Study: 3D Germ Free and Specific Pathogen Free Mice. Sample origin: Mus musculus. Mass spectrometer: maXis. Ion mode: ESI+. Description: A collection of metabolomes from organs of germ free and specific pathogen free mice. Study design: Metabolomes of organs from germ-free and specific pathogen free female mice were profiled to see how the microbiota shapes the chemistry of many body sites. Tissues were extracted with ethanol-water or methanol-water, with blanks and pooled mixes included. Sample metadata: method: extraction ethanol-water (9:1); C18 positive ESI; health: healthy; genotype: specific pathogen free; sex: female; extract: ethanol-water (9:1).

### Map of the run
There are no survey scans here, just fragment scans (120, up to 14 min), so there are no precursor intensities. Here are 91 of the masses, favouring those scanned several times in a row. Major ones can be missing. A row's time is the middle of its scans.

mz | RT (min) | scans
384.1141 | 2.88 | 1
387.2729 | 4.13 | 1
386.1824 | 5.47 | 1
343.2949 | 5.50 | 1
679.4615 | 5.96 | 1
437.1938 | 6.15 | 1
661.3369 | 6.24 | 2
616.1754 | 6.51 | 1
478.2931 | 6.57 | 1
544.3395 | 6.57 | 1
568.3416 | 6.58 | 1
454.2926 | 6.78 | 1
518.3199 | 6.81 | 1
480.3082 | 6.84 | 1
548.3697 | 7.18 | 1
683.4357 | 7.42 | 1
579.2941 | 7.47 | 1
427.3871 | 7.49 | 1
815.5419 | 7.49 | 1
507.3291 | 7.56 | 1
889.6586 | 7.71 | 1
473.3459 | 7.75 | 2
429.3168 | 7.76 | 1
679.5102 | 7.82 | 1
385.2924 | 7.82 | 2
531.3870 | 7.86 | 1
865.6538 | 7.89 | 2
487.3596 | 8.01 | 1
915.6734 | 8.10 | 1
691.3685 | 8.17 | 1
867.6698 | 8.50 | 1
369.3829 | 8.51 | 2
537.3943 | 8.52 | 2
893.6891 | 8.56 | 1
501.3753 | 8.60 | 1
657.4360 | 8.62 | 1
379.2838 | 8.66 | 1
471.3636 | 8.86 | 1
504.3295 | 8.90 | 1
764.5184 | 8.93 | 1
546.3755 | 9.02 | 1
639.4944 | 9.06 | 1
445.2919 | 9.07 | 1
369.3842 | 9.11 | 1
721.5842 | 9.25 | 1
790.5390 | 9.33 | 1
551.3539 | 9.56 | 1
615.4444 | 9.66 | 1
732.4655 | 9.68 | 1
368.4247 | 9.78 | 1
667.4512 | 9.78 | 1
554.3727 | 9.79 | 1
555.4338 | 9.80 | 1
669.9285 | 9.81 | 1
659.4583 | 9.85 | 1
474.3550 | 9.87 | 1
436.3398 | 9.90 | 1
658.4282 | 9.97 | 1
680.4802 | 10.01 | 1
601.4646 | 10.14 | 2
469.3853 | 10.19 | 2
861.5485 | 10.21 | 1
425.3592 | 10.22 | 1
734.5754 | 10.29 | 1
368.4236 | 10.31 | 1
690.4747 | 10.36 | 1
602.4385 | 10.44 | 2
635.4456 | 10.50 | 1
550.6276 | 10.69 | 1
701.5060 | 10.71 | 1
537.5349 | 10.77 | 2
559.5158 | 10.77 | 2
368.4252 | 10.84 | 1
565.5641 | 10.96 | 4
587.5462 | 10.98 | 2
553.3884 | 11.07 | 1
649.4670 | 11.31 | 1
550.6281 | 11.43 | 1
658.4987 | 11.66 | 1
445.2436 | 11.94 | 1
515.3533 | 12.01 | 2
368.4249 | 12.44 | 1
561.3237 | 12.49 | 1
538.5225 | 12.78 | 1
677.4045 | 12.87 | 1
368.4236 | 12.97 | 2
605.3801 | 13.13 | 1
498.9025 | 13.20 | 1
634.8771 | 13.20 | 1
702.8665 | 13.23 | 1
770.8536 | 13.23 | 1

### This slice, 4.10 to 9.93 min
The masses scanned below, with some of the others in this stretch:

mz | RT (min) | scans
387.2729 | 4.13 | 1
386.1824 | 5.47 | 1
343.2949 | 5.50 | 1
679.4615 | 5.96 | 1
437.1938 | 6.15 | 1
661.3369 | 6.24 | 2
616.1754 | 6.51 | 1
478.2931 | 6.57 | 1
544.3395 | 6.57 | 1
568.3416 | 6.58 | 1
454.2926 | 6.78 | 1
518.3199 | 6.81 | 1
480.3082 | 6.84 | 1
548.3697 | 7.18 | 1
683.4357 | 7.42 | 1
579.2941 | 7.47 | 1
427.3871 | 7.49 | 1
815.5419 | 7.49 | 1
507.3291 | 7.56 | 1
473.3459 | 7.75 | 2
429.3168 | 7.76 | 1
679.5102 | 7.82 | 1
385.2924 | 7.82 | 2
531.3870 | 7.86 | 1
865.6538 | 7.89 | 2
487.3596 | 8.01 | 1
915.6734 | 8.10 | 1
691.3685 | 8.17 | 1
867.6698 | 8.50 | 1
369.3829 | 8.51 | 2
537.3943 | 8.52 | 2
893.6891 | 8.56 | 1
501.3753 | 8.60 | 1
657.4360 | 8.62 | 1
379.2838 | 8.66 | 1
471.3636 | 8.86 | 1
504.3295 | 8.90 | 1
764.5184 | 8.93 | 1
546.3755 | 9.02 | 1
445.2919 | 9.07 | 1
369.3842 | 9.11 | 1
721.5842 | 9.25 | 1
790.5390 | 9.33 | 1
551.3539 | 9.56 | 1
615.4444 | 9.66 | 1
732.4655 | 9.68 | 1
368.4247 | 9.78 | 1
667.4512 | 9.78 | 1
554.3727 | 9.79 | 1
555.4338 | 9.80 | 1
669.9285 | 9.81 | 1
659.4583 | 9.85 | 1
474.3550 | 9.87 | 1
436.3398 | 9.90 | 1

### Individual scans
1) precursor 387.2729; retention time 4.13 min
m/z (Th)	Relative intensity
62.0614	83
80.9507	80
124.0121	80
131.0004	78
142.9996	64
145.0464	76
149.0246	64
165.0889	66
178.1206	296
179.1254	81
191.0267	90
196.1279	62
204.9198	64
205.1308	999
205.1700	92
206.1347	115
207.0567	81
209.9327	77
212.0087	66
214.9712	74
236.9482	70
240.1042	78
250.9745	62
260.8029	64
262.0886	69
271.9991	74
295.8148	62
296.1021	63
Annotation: Tentative composition C20H36N4NaO2+. This scan alone may not settle the call. Confidence 0.75.
Peaks: 165.0889 C8H14NaO2+; 178.1206 C9H17NNaO+; 205.1308 C10H18N2NaO+; 205.1700 C13H21N2+

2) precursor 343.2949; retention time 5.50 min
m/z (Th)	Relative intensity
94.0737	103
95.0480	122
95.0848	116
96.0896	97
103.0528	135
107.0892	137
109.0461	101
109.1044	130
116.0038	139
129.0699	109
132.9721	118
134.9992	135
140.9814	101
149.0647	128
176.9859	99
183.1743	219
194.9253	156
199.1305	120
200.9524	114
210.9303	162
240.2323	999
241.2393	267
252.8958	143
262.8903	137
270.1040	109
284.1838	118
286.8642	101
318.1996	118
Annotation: Ion formula C19H39N2O3+; adduct and structure open. Some main peaks are unassigned, so the spectrum may be mixed.

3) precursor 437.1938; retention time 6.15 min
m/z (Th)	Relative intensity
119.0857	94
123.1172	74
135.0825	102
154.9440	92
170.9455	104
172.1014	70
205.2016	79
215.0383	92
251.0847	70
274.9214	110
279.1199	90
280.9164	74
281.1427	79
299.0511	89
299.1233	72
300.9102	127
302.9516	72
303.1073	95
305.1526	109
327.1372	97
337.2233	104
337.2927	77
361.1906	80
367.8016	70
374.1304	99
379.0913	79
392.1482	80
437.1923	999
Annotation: Tentative composition C24H30NaO6+. This scan alone may not settle the call.

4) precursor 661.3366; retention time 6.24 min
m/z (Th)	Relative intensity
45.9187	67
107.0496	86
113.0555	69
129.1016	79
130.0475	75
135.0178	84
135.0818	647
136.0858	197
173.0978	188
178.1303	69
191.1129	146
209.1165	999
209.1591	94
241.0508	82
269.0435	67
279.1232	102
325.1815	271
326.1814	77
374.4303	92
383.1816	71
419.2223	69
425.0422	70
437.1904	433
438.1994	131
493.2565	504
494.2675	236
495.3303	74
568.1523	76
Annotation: Tentative composition C39H49O9+. This scan alone may not settle the call. Confidence 0.80.
Ranked candidates for C39H48O9 [M+H]+: 14% CC(C)(c1ccc(OCC(O)CO)cc1)c1ccc(OCC(O)COc2ccc(C(C)(C)c3ccc(OCC(O)CO)cc3)cc2)cc1; 11% COC(O)COc1ccc(C(C)(C)c2ccc(OCC(O)COc3ccc(C(C)(C)c4ccc(OCC(O)OC)cc4)cc3)cc2)cc1; 75% not listed
Peaks: 107.0496 C7H7O+; 209.1165 C12H17O3+; 241.0508 C14H9O4+; 269.0435 C15H9O5+; 279.1232 C15H19O5+; 325.1815 C21H25O3+; 419.2223 C27H31O4+; 493.2565 C30H37O6+; 494.2675 C30H38O6+•

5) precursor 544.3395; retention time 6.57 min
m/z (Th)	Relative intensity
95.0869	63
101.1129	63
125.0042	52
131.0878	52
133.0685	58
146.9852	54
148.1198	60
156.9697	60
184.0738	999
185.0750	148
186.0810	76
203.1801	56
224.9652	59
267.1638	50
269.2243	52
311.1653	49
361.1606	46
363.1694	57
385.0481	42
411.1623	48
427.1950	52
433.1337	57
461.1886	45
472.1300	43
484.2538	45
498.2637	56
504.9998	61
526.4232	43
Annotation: C28H51NO7P+; most likely C28H50NO7P as [M+H]+. No structure assigned. Confidence 0.84. Likely class: Glycerophospholipids.
Peaks: 146.9852 C4H4O4P+; 184.0738 C5H15NO4P+; 203.1801 C15H23+

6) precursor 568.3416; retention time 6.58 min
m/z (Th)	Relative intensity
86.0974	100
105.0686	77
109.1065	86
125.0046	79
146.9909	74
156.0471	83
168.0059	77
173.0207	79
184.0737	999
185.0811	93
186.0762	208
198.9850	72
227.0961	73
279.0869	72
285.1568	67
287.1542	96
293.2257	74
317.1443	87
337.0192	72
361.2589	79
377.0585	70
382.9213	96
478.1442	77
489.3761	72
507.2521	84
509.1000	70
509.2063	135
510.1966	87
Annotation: Tentatively the lipid LPC 22:6 (C30H50NO7P, [M+H]+). This scan alone may not settle the call. Confidence 0.51.
Peaks: 86.0974 C5H12N+; 168.0059 C3H7NO5P+; 173.0207 C3H10O6P+; 184.0737 C5H15NO4P+; 185.0811 C9H13O4+

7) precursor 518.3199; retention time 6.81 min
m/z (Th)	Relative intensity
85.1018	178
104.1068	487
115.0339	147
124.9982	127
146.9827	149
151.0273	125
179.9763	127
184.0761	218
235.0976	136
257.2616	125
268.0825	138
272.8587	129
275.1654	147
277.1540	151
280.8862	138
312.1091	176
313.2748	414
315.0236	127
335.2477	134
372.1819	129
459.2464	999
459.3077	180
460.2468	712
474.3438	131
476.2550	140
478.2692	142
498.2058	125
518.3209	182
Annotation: Likely the lipid LPC 16:0 (C24H50NO7P, [M+Na]+).

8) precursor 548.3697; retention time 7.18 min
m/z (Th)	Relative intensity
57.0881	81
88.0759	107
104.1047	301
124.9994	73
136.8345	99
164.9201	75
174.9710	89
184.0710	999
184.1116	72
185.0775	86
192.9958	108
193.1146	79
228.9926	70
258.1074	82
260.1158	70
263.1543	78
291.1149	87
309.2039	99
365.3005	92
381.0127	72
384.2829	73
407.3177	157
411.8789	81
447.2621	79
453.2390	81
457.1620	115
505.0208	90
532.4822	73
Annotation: Ion formula C28H55NO7P+; adduct and structure open.

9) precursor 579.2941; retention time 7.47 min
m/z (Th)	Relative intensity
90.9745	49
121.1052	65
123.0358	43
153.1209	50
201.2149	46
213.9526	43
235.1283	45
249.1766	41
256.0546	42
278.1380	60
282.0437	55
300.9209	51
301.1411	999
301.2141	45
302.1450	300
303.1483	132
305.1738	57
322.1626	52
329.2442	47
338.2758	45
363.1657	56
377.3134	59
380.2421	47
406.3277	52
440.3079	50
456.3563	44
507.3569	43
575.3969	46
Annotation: Tentative composition C32H44NaO8+. This scan alone may not settle the call. Confidence 0.81.
Peaks: 301.1411 C16H22NaO4+; 301.2141 C18H30NaO2+; 329.2442 C20H34NaO2+

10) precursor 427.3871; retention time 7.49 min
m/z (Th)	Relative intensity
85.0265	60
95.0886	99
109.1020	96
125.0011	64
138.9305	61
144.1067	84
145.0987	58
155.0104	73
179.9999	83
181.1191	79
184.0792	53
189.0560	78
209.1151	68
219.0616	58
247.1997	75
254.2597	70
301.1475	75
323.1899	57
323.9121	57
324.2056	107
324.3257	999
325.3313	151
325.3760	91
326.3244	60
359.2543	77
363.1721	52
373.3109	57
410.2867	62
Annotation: Tentative composition C25H51N2O3+. Confidence 0.65.
Ranked candidates for C25H50N2O3 [M+H]+: 38% carboxymethyl-dimethyl-[3-(octadecanoylamino)propyl]azanium, CCCCCCCCCCCCCCCCCC(=O)NCCC[N+](C)(C)CC(=O)[O-]; 62% not listed
Peaks: 109.1020 C8H13+; 324.3257 C21H42NO+

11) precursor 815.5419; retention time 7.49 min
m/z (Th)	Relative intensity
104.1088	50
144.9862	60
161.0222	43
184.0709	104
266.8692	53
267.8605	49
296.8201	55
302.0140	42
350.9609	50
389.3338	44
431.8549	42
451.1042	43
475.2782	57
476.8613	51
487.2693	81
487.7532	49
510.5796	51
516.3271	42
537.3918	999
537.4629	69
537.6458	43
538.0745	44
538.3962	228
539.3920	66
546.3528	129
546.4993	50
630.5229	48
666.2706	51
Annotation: Tentative composition C44H80O11P+. This ion alone may not settle the call. Confidence 0.50.
Peaks: 487.2693 C21H44O10P+; 537.3918 C28H58O7P+; 537.4629 C30H66O5P+; 539.3920 C31H55O7+

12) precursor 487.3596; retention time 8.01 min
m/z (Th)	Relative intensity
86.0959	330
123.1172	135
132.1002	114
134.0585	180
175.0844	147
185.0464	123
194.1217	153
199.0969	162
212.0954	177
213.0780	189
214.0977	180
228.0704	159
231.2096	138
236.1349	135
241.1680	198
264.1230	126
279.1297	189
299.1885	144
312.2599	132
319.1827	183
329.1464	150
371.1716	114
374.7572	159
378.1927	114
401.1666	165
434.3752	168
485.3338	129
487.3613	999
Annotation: Small ions: 123.1172 C9H15+, 86.0959 C5H12N+.

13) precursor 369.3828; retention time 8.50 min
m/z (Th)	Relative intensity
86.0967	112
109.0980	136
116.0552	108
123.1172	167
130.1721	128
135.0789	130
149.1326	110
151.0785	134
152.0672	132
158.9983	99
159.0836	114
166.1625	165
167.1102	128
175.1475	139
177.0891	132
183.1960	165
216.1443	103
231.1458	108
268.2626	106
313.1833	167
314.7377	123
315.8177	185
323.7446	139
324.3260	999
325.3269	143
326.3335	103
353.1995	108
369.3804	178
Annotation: C23H49N2O+; most likely C23H48N2O as [M+H]+. No structure assigned.

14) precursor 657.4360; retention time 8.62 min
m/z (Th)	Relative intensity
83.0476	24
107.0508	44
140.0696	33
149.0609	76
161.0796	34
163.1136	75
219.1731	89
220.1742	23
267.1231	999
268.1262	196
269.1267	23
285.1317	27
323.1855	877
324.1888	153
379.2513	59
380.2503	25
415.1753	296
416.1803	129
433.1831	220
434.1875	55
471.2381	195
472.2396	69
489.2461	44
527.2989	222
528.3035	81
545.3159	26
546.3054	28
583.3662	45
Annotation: [M+H]+ of C39H60O8; best candidate, uncertain: CC(C)(C)c1cc(CCC(=O)OCC(CO)(CO)COC(=O)CCc2cc(C(C)(C)C)c(O)c(C(C)(C)C)c2)cc(C(C)(C)C)c1O. Confidence 0.64. Likely class: Benzene and substituted derivatives.
Ranked candidates for C39H60O8 [M+H]+: 64% CC(C)(C)c1cc(CCC(=O)OCC(CO)(CO)COC(=O)CCc2cc(C(C)(C)C)c(O)c(C(C)(C)C)c2)cc(C(C)(C)C)c1O; 7% CC(C)(C)c1cc(CCC(=O)OCC(C)(COC(=O)CCc2cc(C(C)(C)C)c(O)c(C(C)(C)C)c2)C(O)O)cc(C(C)(C)C)c1O; 29% not listed
Peaks: 219.1731 C15H23O+; 267.1231 C14H19O5+; 323.1855 C18H27O5+; 415.1753 C23H27O7+; 433.1831 C23H29O8+; 471.2381 C27H35O7+; 489.2461 C27H37O8+; 527.2989 C31H43O7+; 583.3662 C35H51O7+ loss of C4H10O

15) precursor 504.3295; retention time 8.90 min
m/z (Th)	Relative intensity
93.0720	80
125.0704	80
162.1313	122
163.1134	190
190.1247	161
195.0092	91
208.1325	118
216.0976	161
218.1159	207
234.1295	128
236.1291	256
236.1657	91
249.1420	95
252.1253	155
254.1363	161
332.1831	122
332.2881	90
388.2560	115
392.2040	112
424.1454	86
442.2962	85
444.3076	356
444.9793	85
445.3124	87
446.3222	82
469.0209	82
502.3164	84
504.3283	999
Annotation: Ion formula C27H47NNaO6+; adduct and structure open. This scan alone may not settle the call.

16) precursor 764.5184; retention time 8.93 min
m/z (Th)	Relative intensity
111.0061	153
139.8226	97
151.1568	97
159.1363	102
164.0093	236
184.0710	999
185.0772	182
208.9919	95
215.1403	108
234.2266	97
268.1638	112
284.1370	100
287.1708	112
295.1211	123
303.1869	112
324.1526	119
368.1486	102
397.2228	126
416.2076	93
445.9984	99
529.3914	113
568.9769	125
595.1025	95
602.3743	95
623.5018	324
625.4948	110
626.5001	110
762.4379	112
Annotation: Ion formula C43H75NO8P+; adduct and structure open. This scan alone may not settle the call.

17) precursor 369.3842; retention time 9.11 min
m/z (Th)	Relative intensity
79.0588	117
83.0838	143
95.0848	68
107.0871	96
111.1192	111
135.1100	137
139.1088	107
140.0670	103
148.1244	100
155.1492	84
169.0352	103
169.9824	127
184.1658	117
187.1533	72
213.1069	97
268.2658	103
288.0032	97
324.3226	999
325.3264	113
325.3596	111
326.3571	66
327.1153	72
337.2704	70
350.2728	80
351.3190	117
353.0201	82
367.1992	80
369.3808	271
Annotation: Tentative composition C23H49N2O+. This scan alone may not settle the call. Some main peaks are unassigned, so the spectrum may be mixed.

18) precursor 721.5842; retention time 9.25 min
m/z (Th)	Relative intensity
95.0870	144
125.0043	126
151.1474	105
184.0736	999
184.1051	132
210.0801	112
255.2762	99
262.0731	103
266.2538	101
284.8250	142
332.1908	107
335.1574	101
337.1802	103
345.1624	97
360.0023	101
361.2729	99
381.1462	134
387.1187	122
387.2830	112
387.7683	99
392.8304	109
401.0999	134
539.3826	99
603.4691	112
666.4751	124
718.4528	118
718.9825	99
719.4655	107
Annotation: Tentatively the lipid PC O-31:1 (C39H78NO7P, [M+NH4]+).

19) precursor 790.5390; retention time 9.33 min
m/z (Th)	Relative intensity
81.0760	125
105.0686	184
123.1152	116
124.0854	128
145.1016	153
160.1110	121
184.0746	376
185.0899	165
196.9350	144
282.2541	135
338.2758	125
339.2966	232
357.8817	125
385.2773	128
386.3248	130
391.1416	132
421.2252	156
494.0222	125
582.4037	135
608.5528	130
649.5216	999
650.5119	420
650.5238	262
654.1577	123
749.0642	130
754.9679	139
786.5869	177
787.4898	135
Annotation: Tentative composition C45H77NO8P+.

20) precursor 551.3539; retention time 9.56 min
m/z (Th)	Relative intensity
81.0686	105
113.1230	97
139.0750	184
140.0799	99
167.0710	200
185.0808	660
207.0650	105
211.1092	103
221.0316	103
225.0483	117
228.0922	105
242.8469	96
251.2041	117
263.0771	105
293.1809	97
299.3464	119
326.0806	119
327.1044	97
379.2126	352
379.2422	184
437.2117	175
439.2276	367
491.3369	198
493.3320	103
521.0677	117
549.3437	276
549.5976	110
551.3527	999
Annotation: Ion formula C29H52NaO8+; adduct and structure open. This scan alone may not settle the call.

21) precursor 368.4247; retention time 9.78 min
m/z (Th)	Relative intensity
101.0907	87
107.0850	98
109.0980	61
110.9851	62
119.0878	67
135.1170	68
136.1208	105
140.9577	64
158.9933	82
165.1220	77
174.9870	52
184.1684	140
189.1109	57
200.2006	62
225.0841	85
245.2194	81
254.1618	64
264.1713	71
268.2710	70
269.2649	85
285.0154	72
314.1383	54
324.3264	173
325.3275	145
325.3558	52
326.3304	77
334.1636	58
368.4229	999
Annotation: Tentative composition C25H54N+.

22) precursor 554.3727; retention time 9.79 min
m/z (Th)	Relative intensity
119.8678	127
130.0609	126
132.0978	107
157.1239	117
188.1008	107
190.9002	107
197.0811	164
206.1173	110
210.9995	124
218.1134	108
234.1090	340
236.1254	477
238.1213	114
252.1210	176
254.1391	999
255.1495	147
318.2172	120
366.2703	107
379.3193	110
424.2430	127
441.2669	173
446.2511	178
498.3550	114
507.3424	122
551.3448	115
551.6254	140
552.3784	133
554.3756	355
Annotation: Unassigned.

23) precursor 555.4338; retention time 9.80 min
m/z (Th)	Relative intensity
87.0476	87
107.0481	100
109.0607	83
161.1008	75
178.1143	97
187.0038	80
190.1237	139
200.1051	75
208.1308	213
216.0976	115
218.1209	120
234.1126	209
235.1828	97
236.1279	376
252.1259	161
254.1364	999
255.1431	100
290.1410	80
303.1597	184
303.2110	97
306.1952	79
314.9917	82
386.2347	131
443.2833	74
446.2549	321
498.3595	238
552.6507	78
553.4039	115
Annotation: Unassigned.

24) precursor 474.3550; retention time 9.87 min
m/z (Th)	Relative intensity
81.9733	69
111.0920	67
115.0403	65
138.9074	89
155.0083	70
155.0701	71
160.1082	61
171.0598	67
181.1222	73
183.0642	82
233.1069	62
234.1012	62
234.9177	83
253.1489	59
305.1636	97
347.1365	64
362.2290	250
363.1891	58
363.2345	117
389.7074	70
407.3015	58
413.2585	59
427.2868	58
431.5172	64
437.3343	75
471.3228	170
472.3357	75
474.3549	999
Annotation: Tentative composition C29H48NO4+. This scan alone may not settle the call.

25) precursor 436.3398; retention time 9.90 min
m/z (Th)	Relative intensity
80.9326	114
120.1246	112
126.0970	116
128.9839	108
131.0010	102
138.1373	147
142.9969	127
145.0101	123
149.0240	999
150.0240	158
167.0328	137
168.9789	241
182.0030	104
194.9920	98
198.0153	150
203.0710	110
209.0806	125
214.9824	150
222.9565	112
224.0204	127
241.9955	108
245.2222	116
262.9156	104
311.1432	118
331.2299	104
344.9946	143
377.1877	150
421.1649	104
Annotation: Ion formula C26H46NO4+; adduct and structure open. This scan alone may not settle the call. Some main peaks are unassigned, so the spectrum may be mixed.

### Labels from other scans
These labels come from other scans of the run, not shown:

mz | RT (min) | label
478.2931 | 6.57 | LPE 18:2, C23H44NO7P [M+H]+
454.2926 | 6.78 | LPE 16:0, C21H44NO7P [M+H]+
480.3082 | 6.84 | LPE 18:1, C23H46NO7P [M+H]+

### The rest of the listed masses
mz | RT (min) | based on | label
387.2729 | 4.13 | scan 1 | tentatively C20H36N4NaO2+
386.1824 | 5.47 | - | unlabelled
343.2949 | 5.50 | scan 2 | probably C19H39N2O3+ (the spectrum may be mixed)
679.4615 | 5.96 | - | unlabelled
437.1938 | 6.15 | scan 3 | tentatively C24H30NaO6+
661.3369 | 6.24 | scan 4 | tentatively C39H49O9+
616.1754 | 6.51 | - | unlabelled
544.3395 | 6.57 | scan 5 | probably C28H50NO7P [M+H]+
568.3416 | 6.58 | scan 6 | tentatively LPC 22:6, C30H50NO7P [M+H]+
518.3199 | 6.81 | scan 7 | likely LPC 16:0, C24H50NO7P [M+Na]+
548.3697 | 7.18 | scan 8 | probably C28H55NO7P+
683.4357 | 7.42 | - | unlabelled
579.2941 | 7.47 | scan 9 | tentatively C32H44NaO8+
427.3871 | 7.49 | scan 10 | tentatively C25H51N2O3+
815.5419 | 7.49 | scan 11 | tentatively C44H80O11P+
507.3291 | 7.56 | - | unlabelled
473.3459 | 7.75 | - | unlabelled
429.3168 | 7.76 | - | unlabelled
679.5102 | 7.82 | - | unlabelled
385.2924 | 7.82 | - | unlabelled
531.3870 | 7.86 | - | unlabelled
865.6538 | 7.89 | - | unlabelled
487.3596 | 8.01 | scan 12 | unlabelled
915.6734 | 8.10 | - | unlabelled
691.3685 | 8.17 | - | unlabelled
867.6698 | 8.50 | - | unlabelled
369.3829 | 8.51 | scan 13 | probably C23H48N2O [M+H]+
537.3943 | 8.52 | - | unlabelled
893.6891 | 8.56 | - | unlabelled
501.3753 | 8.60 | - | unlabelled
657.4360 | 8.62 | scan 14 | tentatively CC(C)(C)c1cc(CCC(=O)OCC(CO)(CO)COC(=O)CCc2cc(C(C)(C)C)c(O)c(C(C)(C)C)c2)cc(C(C)(C)C)c1O, C39H60O8 [M+H]+, usually a lab contaminant
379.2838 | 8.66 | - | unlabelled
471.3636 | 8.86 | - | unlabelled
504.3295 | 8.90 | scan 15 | probably C27H47NNaO6+
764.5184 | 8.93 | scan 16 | probably C43H75NO8P+
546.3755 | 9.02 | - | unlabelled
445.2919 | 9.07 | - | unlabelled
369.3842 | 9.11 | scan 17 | tentatively C23H49N2O+ (the spectrum may be mixed)
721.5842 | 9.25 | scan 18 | tentatively PC O-31:1, C39H78NO7P [M+NH4]+
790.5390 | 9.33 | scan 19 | tentatively C45H77NO8P+
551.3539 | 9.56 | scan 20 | probably C29H52NaO8+
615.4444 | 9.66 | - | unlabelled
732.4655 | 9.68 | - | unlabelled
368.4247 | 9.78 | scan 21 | tentatively C25H54N+
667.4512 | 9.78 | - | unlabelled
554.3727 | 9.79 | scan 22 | unlabelled
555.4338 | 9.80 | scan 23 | unlabelled
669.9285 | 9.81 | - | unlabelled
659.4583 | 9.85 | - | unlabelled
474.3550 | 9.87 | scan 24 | tentatively C29H48NO4+
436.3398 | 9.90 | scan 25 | probably C26H46NO4+ (the spectrum may be mixed)